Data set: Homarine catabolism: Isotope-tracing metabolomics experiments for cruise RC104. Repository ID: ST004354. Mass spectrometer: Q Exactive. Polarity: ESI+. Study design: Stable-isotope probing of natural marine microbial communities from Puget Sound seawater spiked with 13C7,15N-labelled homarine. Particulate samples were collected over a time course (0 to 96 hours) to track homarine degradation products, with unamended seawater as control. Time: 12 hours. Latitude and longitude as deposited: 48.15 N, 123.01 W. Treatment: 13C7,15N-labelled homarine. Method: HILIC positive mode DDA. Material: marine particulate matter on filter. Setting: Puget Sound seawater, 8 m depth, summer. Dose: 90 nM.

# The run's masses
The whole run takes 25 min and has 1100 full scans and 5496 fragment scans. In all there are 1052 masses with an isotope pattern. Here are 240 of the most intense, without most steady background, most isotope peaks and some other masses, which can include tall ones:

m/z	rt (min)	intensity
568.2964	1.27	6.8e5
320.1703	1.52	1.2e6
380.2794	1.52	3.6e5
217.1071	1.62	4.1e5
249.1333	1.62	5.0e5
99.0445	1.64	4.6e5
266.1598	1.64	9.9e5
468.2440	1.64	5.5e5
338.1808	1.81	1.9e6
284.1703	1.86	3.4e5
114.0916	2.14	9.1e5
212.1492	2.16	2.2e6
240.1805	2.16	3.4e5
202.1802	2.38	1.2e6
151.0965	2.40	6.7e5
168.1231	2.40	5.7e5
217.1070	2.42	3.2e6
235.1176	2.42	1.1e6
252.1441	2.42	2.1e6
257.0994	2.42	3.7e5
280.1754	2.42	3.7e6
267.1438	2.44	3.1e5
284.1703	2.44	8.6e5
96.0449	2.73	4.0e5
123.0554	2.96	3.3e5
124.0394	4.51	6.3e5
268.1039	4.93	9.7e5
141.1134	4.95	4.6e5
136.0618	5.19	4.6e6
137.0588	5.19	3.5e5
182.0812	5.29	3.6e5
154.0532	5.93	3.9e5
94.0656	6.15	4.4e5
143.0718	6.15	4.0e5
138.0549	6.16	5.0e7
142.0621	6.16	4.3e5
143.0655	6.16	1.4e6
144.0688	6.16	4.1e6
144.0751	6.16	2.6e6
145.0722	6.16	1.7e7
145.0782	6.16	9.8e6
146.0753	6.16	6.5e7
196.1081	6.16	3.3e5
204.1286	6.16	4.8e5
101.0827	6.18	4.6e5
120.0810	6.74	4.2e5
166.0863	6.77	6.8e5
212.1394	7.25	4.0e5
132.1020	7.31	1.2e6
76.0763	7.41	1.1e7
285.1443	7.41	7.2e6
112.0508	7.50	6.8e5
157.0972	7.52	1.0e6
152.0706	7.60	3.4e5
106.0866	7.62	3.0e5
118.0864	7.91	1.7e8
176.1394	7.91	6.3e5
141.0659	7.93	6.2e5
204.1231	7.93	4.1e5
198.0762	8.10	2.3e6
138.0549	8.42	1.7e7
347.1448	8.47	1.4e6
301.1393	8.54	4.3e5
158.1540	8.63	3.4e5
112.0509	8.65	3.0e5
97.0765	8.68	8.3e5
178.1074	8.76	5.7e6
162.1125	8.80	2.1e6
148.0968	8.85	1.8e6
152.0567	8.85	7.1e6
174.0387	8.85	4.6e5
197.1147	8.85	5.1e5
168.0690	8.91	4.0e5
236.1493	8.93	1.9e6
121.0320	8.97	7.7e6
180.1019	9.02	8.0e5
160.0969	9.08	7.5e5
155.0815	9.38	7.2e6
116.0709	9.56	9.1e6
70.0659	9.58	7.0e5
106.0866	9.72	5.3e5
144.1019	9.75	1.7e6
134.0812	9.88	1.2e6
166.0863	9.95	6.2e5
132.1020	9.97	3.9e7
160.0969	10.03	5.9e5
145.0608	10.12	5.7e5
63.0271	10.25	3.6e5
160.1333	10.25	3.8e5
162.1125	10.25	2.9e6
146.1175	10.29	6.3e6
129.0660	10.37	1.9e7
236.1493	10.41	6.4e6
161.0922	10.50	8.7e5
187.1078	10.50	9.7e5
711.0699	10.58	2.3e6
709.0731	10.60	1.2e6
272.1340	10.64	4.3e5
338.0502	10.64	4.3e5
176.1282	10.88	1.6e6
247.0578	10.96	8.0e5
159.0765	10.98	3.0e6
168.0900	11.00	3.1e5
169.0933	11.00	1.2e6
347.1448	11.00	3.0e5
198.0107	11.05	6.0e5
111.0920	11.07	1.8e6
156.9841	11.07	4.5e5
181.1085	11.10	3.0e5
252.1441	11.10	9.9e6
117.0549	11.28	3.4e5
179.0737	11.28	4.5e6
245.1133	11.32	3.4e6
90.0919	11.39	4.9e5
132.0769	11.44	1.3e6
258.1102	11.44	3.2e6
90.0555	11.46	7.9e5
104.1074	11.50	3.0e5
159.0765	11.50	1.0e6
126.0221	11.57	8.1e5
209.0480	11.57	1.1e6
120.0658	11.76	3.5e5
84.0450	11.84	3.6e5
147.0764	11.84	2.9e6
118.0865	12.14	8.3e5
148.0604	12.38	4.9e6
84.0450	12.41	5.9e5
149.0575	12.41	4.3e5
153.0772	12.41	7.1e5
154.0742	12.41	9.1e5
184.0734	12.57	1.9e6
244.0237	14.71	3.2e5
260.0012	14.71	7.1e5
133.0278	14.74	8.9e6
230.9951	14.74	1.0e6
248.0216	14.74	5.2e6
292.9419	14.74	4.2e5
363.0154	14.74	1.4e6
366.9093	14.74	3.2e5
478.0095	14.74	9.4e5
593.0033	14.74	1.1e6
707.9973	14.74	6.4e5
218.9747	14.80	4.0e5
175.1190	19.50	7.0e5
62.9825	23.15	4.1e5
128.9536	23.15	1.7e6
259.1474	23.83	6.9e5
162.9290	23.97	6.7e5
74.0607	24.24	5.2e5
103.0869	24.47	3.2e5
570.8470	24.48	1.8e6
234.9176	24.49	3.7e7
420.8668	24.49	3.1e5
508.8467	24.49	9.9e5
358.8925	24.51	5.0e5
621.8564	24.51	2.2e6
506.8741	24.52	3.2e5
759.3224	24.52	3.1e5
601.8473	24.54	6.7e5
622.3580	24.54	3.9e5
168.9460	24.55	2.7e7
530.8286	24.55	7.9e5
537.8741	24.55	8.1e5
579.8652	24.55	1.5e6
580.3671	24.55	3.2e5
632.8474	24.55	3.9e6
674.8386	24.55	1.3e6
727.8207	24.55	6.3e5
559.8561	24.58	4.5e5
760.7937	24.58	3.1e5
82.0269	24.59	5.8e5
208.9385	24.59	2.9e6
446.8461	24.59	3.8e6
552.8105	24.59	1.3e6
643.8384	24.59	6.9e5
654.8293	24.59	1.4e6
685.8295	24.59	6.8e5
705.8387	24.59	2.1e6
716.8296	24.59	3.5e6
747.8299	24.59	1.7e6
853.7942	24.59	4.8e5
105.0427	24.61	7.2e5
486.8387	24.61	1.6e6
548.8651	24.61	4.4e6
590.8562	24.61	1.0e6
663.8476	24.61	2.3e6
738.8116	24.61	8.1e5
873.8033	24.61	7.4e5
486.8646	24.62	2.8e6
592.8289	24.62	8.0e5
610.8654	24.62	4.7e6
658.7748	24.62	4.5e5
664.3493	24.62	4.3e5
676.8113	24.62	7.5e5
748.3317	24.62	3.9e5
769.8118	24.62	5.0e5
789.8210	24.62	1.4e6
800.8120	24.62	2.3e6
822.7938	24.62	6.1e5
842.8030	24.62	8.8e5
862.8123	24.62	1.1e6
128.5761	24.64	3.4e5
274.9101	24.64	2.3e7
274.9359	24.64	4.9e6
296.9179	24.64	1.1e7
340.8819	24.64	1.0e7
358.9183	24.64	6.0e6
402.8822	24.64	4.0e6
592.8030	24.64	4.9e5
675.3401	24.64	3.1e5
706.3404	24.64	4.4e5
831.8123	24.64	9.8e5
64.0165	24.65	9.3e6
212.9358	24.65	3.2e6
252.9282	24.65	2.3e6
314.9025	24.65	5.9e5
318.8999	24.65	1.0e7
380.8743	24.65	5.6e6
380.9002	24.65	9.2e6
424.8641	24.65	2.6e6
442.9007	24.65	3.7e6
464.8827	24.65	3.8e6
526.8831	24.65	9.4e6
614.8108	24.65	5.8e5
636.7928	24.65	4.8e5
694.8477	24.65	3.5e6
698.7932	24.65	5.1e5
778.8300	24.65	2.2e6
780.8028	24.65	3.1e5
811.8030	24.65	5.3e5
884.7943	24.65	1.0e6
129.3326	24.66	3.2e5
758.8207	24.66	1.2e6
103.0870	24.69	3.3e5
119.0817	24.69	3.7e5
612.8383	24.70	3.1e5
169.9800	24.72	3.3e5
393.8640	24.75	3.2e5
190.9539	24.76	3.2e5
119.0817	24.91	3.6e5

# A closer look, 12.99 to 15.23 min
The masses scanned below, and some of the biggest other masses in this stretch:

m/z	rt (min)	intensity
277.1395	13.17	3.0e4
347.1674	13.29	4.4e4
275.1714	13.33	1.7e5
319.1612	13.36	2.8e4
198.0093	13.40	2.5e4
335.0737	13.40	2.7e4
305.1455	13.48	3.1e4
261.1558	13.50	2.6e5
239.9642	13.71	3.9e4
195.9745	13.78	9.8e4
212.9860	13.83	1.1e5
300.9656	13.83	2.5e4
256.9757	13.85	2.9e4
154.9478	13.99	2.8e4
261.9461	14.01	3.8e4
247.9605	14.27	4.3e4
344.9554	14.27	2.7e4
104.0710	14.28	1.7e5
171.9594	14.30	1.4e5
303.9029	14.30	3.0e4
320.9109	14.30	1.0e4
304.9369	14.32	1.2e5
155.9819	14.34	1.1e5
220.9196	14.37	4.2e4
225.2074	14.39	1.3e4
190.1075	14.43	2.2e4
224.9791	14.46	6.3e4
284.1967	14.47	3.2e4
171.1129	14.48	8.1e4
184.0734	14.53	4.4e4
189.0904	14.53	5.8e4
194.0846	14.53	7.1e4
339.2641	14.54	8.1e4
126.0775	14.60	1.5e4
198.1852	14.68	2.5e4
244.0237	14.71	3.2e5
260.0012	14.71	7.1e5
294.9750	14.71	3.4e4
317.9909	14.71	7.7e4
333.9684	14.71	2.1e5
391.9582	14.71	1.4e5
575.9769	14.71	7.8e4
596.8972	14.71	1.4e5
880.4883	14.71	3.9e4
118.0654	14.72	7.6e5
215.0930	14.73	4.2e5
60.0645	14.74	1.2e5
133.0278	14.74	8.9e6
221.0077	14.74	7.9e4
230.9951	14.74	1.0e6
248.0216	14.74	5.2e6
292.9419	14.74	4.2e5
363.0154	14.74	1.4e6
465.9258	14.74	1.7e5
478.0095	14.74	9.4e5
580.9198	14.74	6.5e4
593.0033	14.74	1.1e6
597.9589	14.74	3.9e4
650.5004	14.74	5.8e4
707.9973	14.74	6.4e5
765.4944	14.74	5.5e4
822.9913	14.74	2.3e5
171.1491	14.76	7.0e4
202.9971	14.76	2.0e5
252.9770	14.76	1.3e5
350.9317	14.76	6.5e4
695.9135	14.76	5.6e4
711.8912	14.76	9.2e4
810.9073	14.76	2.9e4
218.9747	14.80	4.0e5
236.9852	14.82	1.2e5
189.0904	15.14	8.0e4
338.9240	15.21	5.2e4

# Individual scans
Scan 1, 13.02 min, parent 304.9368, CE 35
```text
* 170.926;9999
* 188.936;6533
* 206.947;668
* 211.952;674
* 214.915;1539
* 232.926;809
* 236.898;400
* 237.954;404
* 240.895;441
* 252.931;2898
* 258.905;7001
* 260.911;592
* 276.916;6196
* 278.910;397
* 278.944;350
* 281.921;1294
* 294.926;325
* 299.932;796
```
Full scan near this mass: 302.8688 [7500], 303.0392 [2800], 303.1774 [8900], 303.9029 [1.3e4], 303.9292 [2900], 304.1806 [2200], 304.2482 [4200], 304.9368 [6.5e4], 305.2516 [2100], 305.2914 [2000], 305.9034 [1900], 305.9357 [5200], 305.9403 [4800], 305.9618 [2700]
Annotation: Reads as inorganic or metal-containing ion.

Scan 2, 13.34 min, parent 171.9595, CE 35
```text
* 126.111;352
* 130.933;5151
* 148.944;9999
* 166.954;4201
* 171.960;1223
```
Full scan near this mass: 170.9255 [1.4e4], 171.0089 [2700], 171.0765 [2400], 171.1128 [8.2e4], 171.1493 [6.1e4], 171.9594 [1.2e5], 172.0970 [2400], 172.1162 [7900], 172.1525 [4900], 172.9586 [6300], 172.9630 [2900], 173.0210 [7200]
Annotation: Reads as inorganic or metal-containing ion.

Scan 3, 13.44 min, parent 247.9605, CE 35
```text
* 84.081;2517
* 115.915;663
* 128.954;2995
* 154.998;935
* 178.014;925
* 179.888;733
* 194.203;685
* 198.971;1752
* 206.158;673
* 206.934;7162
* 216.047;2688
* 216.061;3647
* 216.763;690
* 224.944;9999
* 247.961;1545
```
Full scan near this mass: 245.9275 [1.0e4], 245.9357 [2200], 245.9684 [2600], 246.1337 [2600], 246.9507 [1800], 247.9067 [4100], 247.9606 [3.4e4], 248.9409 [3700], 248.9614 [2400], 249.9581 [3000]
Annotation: Reads as inorganic or metal-containing ion.

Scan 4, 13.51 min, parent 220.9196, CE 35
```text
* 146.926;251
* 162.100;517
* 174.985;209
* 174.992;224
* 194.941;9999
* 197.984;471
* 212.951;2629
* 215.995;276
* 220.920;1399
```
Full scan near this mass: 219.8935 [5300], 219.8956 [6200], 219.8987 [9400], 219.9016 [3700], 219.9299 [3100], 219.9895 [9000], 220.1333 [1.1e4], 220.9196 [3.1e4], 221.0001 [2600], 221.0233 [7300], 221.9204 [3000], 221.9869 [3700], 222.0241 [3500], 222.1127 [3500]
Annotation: Reads as inorganic or metal-containing ion.

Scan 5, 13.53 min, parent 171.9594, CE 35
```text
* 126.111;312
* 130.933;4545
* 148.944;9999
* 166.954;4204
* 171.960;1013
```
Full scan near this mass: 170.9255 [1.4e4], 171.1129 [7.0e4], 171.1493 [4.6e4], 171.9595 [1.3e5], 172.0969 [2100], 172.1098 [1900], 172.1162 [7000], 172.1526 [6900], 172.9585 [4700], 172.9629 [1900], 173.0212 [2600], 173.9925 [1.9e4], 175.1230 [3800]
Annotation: Reads as inorganic or metal-containing ion.

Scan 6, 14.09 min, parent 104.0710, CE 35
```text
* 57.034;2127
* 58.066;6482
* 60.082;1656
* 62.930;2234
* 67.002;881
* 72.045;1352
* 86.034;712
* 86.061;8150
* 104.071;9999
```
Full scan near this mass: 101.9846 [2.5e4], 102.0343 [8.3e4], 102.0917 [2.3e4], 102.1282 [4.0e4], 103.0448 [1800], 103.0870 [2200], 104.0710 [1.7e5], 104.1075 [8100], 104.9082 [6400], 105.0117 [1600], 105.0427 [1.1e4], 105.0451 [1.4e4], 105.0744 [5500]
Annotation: [M+H]+ of C4H9NO2, probably 3-aminoisobutanoic acid, CC(CN)C(=O)O.
Peak formulas, by exact mass:
- 104.071: C4H10NO2+ precursor
- 86.061: C4H8NO+ (loss of H2O)
- 72.045: C3H6NO+ (loss of CH4O)
- 60.082: C3H10N+ (loss of CO2)
- 58.066: C3H8N+ (loss of CH2O2)
- 57.034: C3H5O+ (loss of CH5NO)
Structure candidates for C4H9NO2 [M+H]+, most likely first:
- 3-aminoisobutanoic acid, CC(CN)C(=O)O 0.76
- other 0.24

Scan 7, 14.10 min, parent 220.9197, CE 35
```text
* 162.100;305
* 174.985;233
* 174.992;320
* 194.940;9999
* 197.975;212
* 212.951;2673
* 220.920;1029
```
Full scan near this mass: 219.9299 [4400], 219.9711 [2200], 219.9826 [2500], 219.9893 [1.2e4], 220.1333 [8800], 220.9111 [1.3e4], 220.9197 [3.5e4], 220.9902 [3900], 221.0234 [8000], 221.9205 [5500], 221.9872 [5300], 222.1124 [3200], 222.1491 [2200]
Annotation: Reads as inorganic or metal-containing ion.

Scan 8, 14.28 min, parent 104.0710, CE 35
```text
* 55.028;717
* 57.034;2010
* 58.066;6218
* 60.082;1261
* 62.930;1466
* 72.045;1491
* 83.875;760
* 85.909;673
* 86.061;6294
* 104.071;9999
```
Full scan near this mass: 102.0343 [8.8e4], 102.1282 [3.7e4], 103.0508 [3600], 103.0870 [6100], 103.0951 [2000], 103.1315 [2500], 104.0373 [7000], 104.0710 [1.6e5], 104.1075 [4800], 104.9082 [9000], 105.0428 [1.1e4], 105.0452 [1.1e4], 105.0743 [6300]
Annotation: Ion C4H10NO2+, likely [M+H]+ of C4H9NO2; structure open. Likely class: Carboxylic acids and derivatives.
Peak formulas, by exact mass:
- 104.071: C4H10NO2+ precursor
- 86.061: C4H8NO+ (loss of H2O)
- 72.045: C3H6NO+ (loss of CH4O)
- 60.082: C3H10N+ (loss of CO2)
- 58.066: C3H8N+ (loss of CH2O2)
- 57.034: C3H5O+ (loss of CH5NO)
Structure candidates for C4H9NO2 [M+H]+, most likely first:
- 3-aminoisobutanoic acid, CC(CN)C(=O)O 0.46
- other 0.54

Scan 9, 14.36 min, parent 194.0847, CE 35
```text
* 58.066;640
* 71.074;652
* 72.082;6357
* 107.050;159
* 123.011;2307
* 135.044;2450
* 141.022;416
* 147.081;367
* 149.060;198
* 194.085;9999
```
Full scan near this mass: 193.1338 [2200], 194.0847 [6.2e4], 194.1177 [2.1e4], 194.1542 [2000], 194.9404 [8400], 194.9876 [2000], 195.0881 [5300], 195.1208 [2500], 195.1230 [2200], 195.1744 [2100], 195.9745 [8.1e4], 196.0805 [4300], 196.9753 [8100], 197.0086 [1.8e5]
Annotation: Tentative composition C7H16NO3S+.
Peak formulas, by exact mass:
- 194.085: C7H16NO3S+ precursor
- 123.011: C3H7O3S+ (loss of C4H9N)
- 72.082: C4H10N+ (loss of C3H6O3S)
- 58.066: C3H8N+ (loss of C4H8O3S)

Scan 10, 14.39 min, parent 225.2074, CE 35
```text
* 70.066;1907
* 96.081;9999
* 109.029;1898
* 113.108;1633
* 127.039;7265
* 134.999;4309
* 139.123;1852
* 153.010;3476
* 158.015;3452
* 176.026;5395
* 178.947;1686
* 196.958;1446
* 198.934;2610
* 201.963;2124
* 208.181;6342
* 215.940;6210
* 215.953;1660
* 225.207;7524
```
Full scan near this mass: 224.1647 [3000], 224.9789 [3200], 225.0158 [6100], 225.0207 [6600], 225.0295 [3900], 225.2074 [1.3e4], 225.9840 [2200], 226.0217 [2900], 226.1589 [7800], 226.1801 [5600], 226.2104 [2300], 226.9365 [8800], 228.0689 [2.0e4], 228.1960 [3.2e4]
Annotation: Tentative composition C12H25N4+. Some main peaks are unassigned, so the spectrum may be mixed. The spectrum may be mixed.

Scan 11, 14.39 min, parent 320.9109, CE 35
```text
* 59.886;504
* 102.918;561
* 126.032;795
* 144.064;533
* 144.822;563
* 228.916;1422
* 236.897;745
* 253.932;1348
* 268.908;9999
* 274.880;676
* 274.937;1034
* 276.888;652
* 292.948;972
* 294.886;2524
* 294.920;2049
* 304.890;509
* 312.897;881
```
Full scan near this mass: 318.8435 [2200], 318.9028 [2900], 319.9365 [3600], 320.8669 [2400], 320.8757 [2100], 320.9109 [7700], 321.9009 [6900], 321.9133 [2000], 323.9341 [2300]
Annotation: Reads as inorganic or metal-containing ion.

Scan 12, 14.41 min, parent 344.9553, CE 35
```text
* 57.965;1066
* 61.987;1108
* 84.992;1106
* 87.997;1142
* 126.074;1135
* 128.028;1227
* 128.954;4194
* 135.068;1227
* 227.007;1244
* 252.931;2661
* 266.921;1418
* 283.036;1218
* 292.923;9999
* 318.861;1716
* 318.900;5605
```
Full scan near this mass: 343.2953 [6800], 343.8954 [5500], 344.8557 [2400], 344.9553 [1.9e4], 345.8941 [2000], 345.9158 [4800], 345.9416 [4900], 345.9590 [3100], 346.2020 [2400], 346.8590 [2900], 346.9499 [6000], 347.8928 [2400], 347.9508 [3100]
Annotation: Reads as inorganic or metal-containing ion.

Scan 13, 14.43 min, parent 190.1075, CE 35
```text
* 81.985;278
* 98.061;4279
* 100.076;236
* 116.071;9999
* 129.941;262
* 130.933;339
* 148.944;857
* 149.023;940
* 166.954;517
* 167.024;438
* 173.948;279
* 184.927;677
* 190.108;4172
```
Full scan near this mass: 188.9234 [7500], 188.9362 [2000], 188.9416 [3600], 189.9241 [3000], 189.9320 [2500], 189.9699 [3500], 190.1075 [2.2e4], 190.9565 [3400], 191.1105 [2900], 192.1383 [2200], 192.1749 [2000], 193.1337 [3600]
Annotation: Tentative composition C8H16NO4+. This spectrum alone may not be enough to confirm it.
Peak formulas, by exact mass:
- 190.108: C8H16NO4+ precursor
- 116.071: C5H10NO2+ (loss of C3H6O2)
- 98.061: C5H8NO+ (loss of C3H8O3)

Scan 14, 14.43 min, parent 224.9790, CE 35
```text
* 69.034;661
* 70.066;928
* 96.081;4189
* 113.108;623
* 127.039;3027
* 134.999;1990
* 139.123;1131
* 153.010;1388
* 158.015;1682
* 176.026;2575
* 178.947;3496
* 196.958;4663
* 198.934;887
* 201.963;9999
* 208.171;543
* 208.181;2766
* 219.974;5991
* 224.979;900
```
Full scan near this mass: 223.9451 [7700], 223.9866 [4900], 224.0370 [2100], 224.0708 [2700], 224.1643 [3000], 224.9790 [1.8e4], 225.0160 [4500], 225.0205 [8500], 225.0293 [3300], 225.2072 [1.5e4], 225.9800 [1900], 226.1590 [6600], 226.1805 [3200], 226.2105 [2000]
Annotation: Small ions: 69.034 C4H5O+. The spectrum may be mixed.

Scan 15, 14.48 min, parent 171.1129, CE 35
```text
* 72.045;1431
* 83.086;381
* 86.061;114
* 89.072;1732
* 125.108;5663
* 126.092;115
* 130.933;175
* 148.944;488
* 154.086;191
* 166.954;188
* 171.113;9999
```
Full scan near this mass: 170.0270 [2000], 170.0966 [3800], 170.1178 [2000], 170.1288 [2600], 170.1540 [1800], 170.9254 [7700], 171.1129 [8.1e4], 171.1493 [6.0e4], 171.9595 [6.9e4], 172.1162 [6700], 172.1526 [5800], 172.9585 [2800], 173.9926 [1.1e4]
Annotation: Ion C8H15N2O2+, likely [M+H]+ of C8H14N2O2; structure open. Likely class: Carboxylic acids and derivatives.
Peak formulas, by exact mass:
- 171.113: C8H15N2O2+ precursor
- 125.108: C7H13N2+ (loss of CH2O2)
- 89.072: C3H9N2O+ (loss of C5H6O)
- 83.086: C6H11+ (loss of C2H4N2O2)
- 72.045: C3H6NO+ (loss of C5H9NO)

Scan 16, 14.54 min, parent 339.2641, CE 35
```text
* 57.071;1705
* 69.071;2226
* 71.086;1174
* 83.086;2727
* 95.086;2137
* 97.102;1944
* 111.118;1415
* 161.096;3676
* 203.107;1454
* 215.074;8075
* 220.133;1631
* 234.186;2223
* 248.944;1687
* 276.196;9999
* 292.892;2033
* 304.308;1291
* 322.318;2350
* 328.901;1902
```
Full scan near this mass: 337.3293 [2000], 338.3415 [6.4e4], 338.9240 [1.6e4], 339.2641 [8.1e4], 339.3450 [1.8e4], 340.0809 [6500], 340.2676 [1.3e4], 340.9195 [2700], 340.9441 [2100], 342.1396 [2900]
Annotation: Small ions: 161.096 C11H13O+, 111.118 C8H15+, 97.102 C7H13+, 95.086 C7H11+, 83.086 C6H11+, 71.086 C5H11+, 69.071 C5H9+.

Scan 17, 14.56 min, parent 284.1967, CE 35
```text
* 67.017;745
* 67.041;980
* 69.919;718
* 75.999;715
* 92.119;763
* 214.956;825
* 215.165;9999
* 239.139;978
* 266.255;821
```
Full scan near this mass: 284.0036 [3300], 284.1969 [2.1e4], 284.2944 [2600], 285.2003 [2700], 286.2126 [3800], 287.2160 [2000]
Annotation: Reads as inorganic or metal-containing ion. This scan alone may not settle the call.

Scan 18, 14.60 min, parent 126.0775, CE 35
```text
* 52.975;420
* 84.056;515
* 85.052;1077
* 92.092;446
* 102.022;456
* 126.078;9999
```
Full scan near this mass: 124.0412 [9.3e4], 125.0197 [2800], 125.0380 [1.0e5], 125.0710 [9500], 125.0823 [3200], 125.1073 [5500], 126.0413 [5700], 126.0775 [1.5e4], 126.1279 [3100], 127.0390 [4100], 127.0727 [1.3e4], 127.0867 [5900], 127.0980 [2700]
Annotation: Composition C4H8N5+; not identified further.
Peak formulas, by exact mass:
- 126.078: C4H8N5+ precursor
- 84.056: C3H6N3+ (loss of CH2N2)

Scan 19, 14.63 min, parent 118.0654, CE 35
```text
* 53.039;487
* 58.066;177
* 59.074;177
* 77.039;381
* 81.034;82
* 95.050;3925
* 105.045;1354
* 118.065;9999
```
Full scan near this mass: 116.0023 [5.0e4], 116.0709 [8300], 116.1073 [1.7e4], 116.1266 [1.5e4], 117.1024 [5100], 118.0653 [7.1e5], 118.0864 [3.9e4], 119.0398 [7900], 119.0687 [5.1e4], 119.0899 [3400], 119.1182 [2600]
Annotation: Tentative composition C8H8N+.

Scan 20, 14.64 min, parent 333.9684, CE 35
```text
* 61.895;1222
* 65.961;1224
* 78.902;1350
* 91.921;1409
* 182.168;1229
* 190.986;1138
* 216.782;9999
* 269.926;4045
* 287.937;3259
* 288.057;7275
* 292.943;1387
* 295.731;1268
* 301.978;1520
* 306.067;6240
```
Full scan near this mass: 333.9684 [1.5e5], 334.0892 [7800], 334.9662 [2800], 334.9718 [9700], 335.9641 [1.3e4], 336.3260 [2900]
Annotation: Reads as inorganic or metal-containing ion.

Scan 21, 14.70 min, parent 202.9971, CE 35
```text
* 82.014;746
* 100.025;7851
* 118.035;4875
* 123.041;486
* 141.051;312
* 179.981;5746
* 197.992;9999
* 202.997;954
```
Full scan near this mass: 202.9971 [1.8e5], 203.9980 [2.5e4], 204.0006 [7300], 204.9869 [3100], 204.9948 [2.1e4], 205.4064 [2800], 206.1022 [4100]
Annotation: Likely magnesium adduct ion: MgC4H7N2O4S+.

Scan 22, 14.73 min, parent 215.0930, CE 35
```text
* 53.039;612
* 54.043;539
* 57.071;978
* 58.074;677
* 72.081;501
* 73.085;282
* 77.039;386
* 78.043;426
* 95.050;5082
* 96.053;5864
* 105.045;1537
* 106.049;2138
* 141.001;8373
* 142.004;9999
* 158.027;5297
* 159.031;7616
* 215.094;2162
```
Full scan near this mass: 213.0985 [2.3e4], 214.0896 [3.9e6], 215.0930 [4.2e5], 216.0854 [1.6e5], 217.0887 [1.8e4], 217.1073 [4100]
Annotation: Neutral losses: C4H8 to 159.031. Small ions: 105.045 C6H5N2+, 95.050 C6H7O+, 72.081 C4H10N+.

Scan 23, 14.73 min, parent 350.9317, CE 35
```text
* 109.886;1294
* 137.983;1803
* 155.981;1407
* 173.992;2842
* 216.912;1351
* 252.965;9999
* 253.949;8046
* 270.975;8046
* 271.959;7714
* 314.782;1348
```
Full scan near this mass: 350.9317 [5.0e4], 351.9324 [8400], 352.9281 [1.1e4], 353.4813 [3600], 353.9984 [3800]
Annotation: Reads as inorganic or metal-containing ion.

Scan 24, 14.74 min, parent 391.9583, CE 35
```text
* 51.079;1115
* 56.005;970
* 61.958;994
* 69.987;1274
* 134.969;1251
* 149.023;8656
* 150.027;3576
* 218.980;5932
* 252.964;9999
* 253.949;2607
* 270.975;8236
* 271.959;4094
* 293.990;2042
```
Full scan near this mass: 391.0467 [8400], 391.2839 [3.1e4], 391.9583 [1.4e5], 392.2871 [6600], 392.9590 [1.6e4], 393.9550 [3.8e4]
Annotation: Reads as inorganic or metal-containing ion.

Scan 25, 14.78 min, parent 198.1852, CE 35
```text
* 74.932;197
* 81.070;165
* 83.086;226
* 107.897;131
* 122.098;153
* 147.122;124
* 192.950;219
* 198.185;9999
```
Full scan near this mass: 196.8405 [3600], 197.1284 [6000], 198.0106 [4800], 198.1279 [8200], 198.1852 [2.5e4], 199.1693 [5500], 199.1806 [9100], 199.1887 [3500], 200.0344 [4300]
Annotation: Tentative composition C12H24NO+.

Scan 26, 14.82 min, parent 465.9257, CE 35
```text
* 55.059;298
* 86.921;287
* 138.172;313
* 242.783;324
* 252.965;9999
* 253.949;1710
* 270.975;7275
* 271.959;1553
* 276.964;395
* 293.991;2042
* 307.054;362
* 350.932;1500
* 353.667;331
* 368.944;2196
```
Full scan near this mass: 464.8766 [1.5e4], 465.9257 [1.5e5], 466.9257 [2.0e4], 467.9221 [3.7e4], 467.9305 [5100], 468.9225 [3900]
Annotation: Reads as inorganic or metal-containing ion.

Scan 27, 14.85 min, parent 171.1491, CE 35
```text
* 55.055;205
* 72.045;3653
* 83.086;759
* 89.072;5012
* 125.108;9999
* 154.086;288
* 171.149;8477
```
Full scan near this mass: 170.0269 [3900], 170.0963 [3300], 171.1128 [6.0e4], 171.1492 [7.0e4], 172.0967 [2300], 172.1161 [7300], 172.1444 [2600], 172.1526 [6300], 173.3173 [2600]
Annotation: Ion C9H19N2O+, likely [M+H]+ of C9H18N2O; structure open. This scan alone may not settle the call.
Peak formulas, by exact mass:
- 171.149: C9H19N2O+ precursor
- 125.108: C7H13N2+ (loss of C2H6O)
- 89.072: C3H9N2O+ (loss of C6H10)
- 83.086: C6H11+ (loss of C3H8N2O)
- 72.045: C3H6NO+ (loss of C6H13N)

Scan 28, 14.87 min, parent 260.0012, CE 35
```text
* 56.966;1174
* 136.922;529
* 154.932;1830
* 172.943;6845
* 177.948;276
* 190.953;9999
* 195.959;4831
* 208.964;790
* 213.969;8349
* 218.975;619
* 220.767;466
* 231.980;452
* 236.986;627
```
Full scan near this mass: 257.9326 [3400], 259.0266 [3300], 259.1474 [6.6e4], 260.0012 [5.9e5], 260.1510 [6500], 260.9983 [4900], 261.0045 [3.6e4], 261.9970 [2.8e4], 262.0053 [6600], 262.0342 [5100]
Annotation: Reads as inorganic or metal-containing ion.

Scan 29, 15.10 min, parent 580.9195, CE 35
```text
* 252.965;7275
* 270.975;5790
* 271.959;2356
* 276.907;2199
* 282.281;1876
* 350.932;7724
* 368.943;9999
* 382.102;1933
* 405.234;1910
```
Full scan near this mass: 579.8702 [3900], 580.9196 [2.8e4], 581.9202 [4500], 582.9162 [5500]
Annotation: Reads as inorganic or metal-containing ion.

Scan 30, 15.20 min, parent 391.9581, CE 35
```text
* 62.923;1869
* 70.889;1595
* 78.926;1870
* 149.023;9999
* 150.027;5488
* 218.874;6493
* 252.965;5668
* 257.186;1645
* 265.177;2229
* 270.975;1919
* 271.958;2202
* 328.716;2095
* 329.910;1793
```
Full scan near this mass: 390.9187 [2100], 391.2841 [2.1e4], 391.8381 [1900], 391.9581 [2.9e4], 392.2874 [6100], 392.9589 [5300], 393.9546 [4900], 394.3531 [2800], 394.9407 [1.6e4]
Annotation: Reads as inorganic or metal-containing ion.

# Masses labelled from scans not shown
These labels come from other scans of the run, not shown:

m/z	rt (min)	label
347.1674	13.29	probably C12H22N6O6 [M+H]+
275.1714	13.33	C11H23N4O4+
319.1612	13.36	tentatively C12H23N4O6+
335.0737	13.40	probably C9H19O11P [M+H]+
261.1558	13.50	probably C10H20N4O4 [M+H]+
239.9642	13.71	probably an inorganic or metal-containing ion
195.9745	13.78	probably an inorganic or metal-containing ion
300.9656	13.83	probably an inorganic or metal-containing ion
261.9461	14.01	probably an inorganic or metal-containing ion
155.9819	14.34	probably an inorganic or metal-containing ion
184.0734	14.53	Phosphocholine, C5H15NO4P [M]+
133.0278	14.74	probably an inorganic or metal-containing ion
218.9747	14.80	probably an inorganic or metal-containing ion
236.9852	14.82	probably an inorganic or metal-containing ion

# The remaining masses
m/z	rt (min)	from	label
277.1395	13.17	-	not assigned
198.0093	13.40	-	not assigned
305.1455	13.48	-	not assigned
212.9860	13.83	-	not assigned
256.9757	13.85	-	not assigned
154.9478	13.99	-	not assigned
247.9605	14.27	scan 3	probably an inorganic or metal-containing ion
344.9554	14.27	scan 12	probably an inorganic or metal-containing ion
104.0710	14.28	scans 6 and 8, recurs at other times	likely 3-aminoisobutanoic acid, C4H9NO2 [M+H]+ (perhaps background, or a peak's tail)
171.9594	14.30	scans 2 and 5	probably an inorganic or metal-containing ion
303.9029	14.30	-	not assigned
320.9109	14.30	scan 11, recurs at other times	probably an inorganic or metal-containing ion (perhaps background, or a peak's tail)
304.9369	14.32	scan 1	probably an inorganic or metal-containing ion
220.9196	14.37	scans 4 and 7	probably an inorganic or metal-containing ion
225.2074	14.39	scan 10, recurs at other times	tentatively C12H25N4+ (the spectrum may be mixed) (perhaps background, or a peak's tail)
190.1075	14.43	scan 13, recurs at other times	tentatively C8H16NO4+ (perhaps background, or a peak's tail)
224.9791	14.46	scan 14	not assigned
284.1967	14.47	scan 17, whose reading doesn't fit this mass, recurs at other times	not assigned (perhaps background, or a peak's tail)
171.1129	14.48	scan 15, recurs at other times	probably C8H14N2O2 [M+H]+ (perhaps background, or a peak's tail)
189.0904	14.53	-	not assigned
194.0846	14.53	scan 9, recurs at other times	tentatively C7H16NO3S+ (perhaps background, or a peak's tail)
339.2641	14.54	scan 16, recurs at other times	not assigned (perhaps background, or a peak's tail)
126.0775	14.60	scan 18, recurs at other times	C4H8N5+ (perhaps background, or a peak's tail)
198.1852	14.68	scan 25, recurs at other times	tentatively C12H24NO+ (perhaps background, or a peak's tail)
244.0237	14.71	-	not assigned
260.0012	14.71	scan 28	probably an inorganic or metal-containing ion
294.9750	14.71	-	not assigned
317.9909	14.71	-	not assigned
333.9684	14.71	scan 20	probably an inorganic or metal-containing ion
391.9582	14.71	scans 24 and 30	probably an inorganic or metal-containing ion
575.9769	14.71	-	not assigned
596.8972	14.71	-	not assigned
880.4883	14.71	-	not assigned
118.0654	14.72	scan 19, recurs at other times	tentatively C8H8N+ (perhaps background, or a peak's tail)
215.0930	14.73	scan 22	not assigned
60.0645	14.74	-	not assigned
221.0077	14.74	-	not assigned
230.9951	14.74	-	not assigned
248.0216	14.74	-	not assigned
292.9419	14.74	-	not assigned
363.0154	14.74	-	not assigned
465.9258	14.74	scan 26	probably an inorganic or metal-containing ion
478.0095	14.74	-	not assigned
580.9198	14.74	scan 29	probably an inorganic or metal-containing ion
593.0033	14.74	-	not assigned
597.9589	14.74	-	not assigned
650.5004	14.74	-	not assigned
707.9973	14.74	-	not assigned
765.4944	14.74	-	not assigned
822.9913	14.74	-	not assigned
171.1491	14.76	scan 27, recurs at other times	probably C9H18N2O [M+H]+ (perhaps background, or a peak's tail)
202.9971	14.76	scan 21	probably a magnesium adduct ion
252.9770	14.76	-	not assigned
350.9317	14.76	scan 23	probably an inorganic or metal-containing ion
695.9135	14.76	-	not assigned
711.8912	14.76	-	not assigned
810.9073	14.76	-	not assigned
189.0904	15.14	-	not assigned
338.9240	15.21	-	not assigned